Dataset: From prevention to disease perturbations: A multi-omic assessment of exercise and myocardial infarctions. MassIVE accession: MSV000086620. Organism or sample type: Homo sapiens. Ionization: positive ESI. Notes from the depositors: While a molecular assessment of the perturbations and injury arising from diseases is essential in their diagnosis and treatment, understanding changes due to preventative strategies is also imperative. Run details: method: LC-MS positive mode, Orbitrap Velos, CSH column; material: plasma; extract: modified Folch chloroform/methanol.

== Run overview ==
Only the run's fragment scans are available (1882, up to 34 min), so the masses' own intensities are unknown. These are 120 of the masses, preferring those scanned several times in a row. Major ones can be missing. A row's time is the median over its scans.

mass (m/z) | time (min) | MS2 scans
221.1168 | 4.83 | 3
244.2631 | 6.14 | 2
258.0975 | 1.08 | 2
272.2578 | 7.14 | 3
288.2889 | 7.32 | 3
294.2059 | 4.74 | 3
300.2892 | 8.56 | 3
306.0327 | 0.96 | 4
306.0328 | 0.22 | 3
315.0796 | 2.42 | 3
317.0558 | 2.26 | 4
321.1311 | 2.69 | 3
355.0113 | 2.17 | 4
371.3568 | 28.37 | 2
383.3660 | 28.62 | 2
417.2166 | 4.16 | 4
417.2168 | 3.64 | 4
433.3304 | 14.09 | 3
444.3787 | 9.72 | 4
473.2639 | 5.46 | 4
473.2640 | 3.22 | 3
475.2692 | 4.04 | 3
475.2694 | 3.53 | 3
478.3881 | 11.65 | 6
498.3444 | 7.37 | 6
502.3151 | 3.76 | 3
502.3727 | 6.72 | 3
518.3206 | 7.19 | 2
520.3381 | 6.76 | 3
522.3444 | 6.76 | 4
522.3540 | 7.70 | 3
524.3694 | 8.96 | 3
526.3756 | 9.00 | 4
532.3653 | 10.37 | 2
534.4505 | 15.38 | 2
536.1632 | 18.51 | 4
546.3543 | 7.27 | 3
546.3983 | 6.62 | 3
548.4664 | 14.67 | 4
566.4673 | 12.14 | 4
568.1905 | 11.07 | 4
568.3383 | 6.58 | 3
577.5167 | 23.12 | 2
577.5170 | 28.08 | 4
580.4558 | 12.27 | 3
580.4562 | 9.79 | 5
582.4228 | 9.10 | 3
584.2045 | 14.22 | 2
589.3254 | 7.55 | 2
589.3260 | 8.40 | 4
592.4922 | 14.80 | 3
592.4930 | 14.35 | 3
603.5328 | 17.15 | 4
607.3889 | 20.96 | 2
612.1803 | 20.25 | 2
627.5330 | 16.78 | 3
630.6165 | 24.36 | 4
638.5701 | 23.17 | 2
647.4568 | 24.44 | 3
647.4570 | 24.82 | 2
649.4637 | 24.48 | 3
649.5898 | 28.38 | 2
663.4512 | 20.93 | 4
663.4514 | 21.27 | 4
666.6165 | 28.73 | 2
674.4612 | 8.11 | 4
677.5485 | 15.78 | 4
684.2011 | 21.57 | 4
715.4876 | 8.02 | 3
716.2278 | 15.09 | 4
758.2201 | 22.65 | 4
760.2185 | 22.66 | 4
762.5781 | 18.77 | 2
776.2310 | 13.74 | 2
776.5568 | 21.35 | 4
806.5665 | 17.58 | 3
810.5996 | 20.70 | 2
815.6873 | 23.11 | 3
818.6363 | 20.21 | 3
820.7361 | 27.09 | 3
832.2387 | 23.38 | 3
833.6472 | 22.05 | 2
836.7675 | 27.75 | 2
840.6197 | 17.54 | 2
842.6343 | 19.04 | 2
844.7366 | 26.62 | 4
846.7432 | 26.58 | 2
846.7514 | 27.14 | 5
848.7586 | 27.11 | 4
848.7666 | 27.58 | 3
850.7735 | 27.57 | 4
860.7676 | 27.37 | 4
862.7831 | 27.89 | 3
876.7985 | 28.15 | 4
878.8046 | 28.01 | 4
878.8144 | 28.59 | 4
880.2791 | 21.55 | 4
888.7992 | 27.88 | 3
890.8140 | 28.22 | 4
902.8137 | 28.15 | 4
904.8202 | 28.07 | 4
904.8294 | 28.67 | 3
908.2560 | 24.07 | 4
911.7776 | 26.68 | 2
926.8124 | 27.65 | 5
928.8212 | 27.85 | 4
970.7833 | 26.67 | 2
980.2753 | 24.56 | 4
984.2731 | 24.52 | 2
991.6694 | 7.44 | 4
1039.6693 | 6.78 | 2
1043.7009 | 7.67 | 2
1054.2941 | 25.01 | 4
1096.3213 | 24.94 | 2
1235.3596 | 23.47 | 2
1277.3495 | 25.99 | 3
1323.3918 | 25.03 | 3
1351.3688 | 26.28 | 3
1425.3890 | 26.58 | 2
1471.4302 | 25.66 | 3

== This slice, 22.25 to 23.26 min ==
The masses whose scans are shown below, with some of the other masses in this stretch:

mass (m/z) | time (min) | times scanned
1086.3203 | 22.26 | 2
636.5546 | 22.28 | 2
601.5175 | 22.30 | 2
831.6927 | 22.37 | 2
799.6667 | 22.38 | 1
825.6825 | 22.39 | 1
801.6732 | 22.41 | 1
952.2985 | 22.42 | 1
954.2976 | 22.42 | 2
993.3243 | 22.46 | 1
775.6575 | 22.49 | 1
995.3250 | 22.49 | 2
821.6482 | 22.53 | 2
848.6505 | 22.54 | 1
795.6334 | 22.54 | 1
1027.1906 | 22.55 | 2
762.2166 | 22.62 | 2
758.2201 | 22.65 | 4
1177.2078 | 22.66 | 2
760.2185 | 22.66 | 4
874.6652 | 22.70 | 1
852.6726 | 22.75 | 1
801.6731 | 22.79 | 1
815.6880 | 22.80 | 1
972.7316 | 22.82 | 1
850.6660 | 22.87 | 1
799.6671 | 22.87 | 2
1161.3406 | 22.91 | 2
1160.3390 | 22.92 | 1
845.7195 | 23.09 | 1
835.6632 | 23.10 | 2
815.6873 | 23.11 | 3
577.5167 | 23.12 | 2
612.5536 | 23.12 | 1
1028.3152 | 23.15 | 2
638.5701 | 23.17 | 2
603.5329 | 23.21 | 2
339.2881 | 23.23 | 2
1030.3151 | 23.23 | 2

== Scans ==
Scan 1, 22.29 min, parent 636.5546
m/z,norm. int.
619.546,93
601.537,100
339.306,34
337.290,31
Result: Tentative composition C39H74NO5+. Much of the strong signal is not assigned to this ion.

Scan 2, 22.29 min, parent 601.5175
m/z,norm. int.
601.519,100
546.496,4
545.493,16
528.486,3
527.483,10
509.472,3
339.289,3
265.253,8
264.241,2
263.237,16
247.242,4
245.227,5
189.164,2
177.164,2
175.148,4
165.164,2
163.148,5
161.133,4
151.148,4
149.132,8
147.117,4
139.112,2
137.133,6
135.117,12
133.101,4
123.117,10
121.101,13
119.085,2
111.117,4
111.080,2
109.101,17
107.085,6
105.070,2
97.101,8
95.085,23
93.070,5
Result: Tentative composition C39H69O4+. (p = 0.85).
Peaks: m/z 601.519 C39H69O4+ precursor; m/z 545.493 C36H65O3+ loss of C3H4O; m/z 527.483 C36H63O2+ loss of C3H6O2; m/z 509.472 C36H61O+ loss of C3H8O3; m/z 339.289 C21H39O3+; m/z 265.253 C18H33O+; m/z 263.237 C18H31O+; m/z 247.242 C18H31+; m/z 245.227 C18H29+; m/z 189.164 C14H21+; m/z 177.164 C13H21+; m/z 175.148 C13H19+; m/z 165.164 C12H21+; m/z 163.148 C12H19+; m/z 161.133 C12H17+; m/z 151.148 C11H19+; m/z 149.132 C11H17+; m/z 147.117 C11H15+; m/z 139.112 C9H15O+; m/z 137.133 C10H17+; m/z 135.117 C10H15+; m/z 133.101 C10H13+; m/z 123.117 C9H15+; m/z 121.101 C9H13+; m/z 119.085 C9H11+; m/z 111.117 C8H15+; m/z 111.080 C7H11O+; m/z 109.101 C8H13+; m/z 107.085 C8H11+; m/z 105.070 C8H9+; m/z 97.101 C7H13+; m/z 95.085 C7H11+; m/z 93.070 C7H9+

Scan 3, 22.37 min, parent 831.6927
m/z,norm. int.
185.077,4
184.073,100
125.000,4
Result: Ion C47H96N2O7P+, likely [M+H]+ of C47H95N2O7P; structure open. (p = 0.85).
Peaks: m/z 184.073 C5H15NO4P+; m/z 125.000 C2H6O4P+

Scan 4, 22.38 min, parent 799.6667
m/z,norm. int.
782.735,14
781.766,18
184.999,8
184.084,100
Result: Ion C46H92N2O6P+, likely [M+H]+ of C46H91N2O6P; structure open. This scan alone may not settle the call. (p = 0.81).
Peaks: m/z 184.999 C7H6O4P+; m/z 184.084 C8H12N2O3+•

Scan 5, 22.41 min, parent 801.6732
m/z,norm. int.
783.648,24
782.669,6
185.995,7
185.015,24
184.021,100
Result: Tentative composition C46H92N2O6P+. What was isolated is the M+2 isotope of that ion.

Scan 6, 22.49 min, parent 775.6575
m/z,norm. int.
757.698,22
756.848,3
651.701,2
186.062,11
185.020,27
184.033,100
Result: Tentative composition C44H90N2O6P+. What was isolated is the M+2 isotope of that ion.

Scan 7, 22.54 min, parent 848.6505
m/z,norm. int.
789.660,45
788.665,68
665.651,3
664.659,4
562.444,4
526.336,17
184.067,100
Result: Tentative composition C50H91NO7P+. This scan alone may not settle the call. Much of the strong signal is not assigned to this ion.

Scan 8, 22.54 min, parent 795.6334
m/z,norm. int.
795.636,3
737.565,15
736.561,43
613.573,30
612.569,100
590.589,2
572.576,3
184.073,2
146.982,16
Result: Ion C44H89N2NaO6P+, likely [M+Na]+ of C44H89N2O6P; structure open. (p = 0.78). Class: Sphingolipids.
Peaks: m/z 795.636 C44H89N2NaO6P+ precursor; m/z 736.561 C41H80NNaO6P+ loss of C3H9N; m/z 146.982 C2H5NaO4P+

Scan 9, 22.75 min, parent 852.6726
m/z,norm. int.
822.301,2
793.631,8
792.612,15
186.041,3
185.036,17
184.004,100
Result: Likely the lipid PC O-42:5 (C50H92NO7P, [M+H]+). What was isolated is the M+2 isotope of that ion. (p = 0.84)

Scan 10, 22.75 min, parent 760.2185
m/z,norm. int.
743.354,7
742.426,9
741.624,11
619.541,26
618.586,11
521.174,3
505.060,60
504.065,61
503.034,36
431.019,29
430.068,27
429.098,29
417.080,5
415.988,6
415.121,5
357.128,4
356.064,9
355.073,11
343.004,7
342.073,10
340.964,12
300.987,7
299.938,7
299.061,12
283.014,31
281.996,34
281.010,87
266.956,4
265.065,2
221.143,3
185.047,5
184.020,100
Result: Reads as siloxane background ion. This scan alone may not settle the call. (p = 0.93)

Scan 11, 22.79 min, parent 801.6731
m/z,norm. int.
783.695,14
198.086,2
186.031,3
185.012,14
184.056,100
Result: Composition C46H92N2O6P+; not identified further. What was isolated is the M+2 isotope of that ion.

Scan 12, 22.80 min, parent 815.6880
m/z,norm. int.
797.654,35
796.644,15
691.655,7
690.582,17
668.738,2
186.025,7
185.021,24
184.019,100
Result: Tentative composition C47H94N2O6P+. What was isolated is the M+2 isotope of that ion.

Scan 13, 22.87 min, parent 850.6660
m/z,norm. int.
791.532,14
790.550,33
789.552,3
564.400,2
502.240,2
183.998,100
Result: Tentative composition C50H93NO7P+. This scan alone may not settle the call.

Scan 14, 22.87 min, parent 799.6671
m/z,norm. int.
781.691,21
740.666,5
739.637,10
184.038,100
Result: Ion C46H92N2O6P+, likely [M+H]+ of C46H91N2O6P; structure open. This scan alone may not settle the call. (p = 0.77).
Peaks: m/z 740.666 C45H91NO4P+ loss of CHNO2; m/z 739.637 C45H88O5P+ loss of CH4N2O; m/z 184.038 C4H11NO5P+

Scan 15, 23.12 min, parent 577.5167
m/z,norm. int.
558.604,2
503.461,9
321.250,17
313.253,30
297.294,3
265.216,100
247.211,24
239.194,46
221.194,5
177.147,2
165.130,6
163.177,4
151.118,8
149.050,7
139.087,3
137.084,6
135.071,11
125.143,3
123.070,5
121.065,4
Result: Tentative composition C37H69O4+. (p = 0.81).
Peaks: m/z 313.253 C22H33O+; m/z 265.216 C17H29O2+

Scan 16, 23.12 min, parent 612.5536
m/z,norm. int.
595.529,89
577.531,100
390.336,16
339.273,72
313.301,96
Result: Tentative composition C37H74NO5+.

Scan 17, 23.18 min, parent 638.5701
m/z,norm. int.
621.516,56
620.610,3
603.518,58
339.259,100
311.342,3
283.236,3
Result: Tentative composition C39H76NO5+. This scan alone may not settle the call.

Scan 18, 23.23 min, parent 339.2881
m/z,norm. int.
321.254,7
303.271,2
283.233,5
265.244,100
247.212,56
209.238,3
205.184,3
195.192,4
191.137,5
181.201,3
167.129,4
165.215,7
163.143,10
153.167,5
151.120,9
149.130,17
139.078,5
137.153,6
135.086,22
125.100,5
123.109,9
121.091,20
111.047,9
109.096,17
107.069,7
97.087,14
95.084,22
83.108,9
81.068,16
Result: Composition C21H39O3+; not identified further. This scan alone may not settle the call. Much of the strong signal is not assigned to this ion.

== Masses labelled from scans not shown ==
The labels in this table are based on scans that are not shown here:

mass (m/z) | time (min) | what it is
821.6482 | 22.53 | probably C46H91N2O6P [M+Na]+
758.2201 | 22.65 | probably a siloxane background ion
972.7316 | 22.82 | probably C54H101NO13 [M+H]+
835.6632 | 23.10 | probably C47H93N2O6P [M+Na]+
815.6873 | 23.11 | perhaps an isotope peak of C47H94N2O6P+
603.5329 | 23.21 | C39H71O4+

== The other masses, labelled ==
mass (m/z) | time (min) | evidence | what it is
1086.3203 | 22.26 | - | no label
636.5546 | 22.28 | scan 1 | tentatively C39H74NO5+ (the spectrum may be mixed)
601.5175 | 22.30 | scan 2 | tentatively C39H69O4+
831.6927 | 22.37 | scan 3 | probably C47H95N2O7P [M+H]+
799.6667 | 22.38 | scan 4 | probably C46H91N2O6P [M+H]+
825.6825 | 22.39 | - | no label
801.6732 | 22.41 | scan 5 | perhaps an isotope peak of C46H92N2O6P+
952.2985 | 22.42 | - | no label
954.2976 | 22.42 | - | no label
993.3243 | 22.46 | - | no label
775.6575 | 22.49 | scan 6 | perhaps an isotope peak of C44H90N2O6P+
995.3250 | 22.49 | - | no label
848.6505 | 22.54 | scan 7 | tentatively C50H91NO7P+ (the spectrum may be mixed)
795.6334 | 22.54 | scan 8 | probably C44H89N2O6P [M+Na]+
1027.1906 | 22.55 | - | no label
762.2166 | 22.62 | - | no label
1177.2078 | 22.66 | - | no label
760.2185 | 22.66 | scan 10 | probably a siloxane background ion
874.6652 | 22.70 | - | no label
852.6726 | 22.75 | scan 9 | perhaps an isotope peak of C50H93NO7P+
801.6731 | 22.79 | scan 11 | perhaps an isotope peak of C46H92N2O6P+
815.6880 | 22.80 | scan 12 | perhaps an isotope peak of C47H94N2O6P+
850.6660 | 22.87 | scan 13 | tentatively C50H93NO7P+
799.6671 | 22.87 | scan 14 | probably C46H91N2O6P [M+H]+
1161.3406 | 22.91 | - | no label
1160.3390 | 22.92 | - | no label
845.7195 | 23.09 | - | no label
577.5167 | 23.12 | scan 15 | tentatively C37H69O4+
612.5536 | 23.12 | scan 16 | tentatively C37H74NO5+
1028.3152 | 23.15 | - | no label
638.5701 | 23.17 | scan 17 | tentatively C39H76NO5+
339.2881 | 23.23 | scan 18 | probably C21H39O3+ (the spectrum may be mixed)
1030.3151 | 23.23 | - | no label